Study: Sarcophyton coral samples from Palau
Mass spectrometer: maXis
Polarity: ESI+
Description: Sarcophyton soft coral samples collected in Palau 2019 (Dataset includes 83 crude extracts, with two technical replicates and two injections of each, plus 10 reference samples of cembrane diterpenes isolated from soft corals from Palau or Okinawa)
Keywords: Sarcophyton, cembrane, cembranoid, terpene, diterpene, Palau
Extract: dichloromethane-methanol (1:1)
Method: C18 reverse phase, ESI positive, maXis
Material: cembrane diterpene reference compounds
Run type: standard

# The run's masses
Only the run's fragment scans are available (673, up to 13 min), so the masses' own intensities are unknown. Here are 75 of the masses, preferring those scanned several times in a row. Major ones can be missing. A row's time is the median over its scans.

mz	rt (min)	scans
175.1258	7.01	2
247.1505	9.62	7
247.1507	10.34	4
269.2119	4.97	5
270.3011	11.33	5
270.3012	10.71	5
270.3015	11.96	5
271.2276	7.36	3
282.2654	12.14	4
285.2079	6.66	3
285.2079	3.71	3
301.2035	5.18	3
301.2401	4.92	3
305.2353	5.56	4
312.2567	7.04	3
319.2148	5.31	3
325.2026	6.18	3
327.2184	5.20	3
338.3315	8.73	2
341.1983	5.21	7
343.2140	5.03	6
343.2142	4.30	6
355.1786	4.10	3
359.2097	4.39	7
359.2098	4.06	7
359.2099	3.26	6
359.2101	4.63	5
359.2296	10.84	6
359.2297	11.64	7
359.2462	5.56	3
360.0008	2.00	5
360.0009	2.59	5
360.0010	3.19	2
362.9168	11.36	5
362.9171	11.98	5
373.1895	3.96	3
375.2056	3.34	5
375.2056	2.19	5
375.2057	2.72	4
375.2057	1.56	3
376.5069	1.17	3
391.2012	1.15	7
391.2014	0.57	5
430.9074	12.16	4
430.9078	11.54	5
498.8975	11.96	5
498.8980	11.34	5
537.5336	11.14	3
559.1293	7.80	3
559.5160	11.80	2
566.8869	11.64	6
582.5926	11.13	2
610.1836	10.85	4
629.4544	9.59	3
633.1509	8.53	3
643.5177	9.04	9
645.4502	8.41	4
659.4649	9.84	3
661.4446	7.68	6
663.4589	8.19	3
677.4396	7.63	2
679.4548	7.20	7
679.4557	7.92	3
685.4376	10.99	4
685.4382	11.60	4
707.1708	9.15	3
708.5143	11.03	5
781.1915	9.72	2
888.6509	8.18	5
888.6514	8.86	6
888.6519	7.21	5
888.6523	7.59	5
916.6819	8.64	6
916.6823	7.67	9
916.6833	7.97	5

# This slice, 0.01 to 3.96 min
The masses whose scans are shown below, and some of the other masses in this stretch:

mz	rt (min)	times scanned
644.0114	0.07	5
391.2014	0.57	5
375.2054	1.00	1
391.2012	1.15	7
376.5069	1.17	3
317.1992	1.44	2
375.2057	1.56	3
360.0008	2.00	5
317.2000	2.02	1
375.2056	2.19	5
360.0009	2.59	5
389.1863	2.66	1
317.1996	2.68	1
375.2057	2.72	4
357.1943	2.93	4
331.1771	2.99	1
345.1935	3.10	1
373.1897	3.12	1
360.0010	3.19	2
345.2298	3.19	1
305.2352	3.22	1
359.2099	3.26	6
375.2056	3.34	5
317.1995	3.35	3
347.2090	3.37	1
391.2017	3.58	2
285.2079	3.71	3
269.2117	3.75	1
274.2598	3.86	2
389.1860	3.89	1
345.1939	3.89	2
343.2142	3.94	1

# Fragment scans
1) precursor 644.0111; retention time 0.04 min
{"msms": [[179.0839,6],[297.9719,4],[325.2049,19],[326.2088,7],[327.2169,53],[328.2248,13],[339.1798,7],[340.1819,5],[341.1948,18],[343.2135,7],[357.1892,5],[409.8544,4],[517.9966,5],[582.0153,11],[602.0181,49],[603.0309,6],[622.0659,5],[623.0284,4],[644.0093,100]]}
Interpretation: Likely inorganic or metal-containing ion. This scan alone may not settle the call.

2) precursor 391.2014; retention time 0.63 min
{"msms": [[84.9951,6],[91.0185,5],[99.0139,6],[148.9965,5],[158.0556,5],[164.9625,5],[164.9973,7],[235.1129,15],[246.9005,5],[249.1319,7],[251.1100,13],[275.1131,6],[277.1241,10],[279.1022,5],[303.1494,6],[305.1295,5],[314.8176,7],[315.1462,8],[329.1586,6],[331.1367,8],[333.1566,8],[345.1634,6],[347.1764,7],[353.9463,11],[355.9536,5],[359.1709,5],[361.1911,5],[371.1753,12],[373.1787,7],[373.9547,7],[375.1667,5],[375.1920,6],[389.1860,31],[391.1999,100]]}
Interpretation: Tentative composition C24H27N2O3+. This scan alone may not settle the call.

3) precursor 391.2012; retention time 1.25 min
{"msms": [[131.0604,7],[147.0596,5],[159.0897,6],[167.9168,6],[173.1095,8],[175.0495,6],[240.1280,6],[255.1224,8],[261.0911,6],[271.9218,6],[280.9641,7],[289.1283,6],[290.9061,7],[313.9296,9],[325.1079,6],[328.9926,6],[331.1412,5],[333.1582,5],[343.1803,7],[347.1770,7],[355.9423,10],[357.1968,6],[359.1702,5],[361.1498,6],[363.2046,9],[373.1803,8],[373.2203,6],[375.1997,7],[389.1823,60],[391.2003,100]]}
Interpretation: Tentative composition C24H27N2O3+. This scan alone may not settle the call.

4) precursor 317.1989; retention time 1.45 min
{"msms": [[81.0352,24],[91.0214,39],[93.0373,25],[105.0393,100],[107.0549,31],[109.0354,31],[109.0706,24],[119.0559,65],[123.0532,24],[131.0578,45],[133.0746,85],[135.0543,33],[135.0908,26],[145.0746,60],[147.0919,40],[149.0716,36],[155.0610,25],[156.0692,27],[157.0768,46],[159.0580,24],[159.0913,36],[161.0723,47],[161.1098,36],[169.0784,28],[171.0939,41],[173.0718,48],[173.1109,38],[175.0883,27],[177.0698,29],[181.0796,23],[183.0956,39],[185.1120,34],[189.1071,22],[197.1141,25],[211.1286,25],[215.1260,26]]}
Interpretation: Fragments with one fitting formula: 159.0913 C10H11N2+, 147.0919 C9H11N2+. Often a marker: 159.0913 (tryptophan immonium); isomers are possible. No confident formula. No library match.

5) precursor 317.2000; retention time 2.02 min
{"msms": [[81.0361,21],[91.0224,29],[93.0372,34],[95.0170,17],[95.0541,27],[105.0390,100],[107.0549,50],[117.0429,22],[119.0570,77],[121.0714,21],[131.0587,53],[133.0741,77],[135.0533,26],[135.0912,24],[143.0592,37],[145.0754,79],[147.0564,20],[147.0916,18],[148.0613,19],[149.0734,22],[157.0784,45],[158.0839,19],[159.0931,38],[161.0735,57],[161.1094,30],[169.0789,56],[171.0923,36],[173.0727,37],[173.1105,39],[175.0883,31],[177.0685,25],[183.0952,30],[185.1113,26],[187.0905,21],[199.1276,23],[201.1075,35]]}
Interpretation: Fragments with one fitting formula: 171.0923 C11H11N2+, 147.0916 C9H11N2+, 135.0912 C8H11N2+. No confident formula. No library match.

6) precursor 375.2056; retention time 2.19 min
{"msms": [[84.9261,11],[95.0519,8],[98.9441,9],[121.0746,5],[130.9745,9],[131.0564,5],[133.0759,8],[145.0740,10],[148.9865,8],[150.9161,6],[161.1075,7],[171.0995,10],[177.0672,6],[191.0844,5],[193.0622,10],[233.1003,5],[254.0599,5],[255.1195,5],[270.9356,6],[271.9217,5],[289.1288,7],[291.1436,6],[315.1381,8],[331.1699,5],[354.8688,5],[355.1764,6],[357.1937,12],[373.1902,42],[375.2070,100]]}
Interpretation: Mass differences fit H2O to 357.1937. Fragments with one fitting formula: 161.1075 C10H13N2+, 133.0759 C8H9N2+. No confident formula. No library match.

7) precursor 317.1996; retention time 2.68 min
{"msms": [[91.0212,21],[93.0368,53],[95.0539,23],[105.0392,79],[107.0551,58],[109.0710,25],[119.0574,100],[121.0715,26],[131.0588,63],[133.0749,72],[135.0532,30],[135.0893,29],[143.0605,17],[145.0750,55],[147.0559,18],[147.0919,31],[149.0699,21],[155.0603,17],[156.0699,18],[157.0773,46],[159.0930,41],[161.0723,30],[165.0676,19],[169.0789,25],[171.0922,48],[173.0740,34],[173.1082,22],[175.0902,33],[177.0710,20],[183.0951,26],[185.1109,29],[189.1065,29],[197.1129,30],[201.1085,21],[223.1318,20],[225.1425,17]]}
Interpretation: Fragments with one fitting formula: 171.0922 C11H11N2+, 147.0919 C9H11N2+, 143.0605 C9H7N2+. No confident formula. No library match.

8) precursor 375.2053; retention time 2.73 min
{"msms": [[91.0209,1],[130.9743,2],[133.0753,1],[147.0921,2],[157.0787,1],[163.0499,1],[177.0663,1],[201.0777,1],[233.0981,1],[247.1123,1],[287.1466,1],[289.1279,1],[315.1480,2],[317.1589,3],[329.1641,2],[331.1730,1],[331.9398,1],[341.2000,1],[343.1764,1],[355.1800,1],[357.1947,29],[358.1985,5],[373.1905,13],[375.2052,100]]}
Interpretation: Tentative composition C22H28N2NaO2+.
Ranked candidates for C22H28N2O2 [M+Na]+: CCC(=O)N(c1ccccc1)C1CCN(CC(O)c2ccccc2)CC1 (0.16) | none of these (0.84)
Peak assignments: 133.0753 C8H9N2+ | 147.0921 C9H11N2+ | 163.0499 C8H7N2O2+ | 247.1123 C18H15O+ | 357.1947 C22H26N2NaO+ (H2O lost) | 375.2052 C22H28N2NaO2+ (precursor)

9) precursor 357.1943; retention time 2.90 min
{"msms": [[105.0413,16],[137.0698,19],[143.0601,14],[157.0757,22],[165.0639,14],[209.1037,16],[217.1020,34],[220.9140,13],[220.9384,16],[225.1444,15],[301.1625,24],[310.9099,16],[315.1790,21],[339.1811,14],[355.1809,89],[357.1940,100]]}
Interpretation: Fragments with one fitting formula: 157.0757 C10H9N2+, 143.0601 C9H7N2+. No confident formula. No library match.

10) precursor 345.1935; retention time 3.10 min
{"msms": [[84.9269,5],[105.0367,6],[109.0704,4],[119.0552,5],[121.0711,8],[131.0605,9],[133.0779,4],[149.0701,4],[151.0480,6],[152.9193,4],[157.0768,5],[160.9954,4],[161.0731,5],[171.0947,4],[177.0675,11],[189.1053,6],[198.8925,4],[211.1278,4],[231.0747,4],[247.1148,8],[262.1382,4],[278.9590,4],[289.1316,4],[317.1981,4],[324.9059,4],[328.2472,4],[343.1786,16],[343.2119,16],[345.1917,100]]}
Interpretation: Mass differences fit CO to 317.1981. Fragments with one fitting formula: 131.0605 C8H7N2+. No confident formula. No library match.

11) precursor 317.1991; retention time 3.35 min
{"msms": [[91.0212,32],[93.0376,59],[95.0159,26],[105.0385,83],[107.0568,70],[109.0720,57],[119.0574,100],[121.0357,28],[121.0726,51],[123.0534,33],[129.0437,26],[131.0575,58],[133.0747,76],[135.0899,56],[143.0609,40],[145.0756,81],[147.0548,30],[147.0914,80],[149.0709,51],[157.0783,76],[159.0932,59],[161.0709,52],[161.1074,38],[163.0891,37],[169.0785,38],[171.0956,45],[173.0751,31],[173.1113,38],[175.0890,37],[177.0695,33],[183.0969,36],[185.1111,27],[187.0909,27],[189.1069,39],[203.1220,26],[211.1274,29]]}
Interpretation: Fragments with one fitting formula: 161.1074 C10H13N2+, 147.0914 C9H11N2+, 145.0756 C9H9N2+, 143.0609 C9H7N2+. No confident formula. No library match.

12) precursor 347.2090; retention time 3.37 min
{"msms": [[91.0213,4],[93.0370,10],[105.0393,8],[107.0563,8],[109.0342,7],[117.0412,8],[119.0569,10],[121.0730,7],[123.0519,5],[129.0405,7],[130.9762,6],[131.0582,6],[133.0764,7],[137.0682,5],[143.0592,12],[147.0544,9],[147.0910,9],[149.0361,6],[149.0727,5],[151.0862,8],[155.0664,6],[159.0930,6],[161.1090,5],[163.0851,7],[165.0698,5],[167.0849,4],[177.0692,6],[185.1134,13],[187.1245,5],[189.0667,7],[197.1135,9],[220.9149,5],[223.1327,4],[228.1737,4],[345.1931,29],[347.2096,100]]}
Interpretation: Fragments with one fitting formula: 151.0862 C8H11N2O+, 133.0764 C8H9N2+. No confident formula. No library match.

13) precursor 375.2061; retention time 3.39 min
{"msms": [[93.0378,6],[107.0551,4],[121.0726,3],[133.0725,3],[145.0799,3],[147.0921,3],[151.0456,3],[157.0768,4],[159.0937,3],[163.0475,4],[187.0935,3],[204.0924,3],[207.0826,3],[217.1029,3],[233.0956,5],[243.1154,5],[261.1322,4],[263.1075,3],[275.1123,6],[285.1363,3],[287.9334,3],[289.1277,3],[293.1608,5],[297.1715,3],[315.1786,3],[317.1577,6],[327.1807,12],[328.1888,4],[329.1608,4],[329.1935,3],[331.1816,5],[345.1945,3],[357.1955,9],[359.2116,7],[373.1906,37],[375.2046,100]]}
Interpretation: Mass differences fit H2O to 357.1955. Fragments with one fitting formula: 147.0921 C9H11N2+. No confident formula. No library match.

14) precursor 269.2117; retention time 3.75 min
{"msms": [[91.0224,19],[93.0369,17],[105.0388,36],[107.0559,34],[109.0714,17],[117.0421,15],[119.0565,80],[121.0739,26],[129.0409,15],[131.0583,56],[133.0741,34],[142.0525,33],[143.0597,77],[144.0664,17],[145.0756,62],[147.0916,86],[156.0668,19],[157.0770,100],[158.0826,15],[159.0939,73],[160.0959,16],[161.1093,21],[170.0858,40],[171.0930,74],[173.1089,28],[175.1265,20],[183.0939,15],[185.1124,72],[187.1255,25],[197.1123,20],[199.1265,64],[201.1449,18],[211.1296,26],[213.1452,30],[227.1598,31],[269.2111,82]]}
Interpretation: No confident formula. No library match.

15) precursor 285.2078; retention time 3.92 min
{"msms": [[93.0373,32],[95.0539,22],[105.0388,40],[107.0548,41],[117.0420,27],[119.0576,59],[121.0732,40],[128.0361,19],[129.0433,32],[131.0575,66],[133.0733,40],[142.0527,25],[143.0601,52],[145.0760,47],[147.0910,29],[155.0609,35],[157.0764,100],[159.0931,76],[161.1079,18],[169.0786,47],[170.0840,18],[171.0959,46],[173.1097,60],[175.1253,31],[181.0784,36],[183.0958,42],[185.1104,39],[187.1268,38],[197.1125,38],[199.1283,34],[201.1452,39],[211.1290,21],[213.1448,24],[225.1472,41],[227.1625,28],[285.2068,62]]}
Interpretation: Fragments with one fitting formula: 161.1079 C10H13N2+, 157.0764 C10H9N2+, 155.0609 C10H7N2+, 145.0760 C9H9N2+, 143.0601 C9H7N2+. No confident formula. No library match.

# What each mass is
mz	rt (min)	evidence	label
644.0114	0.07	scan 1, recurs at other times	probably an inorganic or metal-containing ion (perhaps background, or a peak's tail)
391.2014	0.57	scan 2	tentatively C24H27N2O3+
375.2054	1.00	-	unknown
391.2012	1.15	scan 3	tentatively C24H27N2O3+
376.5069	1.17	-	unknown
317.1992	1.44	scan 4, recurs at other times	unknown (perhaps background, or a peak's tail)
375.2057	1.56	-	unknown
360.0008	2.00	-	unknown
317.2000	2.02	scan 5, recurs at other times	unknown (perhaps background, or a peak's tail)
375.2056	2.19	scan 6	unknown
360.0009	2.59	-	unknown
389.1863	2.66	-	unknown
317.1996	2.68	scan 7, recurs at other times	unknown (perhaps background, or a peak's tail)
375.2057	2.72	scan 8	tentatively C22H28N2NaO2+
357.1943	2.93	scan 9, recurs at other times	unknown (perhaps background, or a peak's tail)
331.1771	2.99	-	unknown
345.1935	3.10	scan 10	unknown
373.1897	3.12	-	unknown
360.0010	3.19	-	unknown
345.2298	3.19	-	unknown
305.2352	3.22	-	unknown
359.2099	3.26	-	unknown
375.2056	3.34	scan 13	unknown
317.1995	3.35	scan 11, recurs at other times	unknown (perhaps background, or a peak's tail)
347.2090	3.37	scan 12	unknown
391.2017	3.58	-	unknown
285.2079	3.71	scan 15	unknown
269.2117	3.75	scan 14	unknown
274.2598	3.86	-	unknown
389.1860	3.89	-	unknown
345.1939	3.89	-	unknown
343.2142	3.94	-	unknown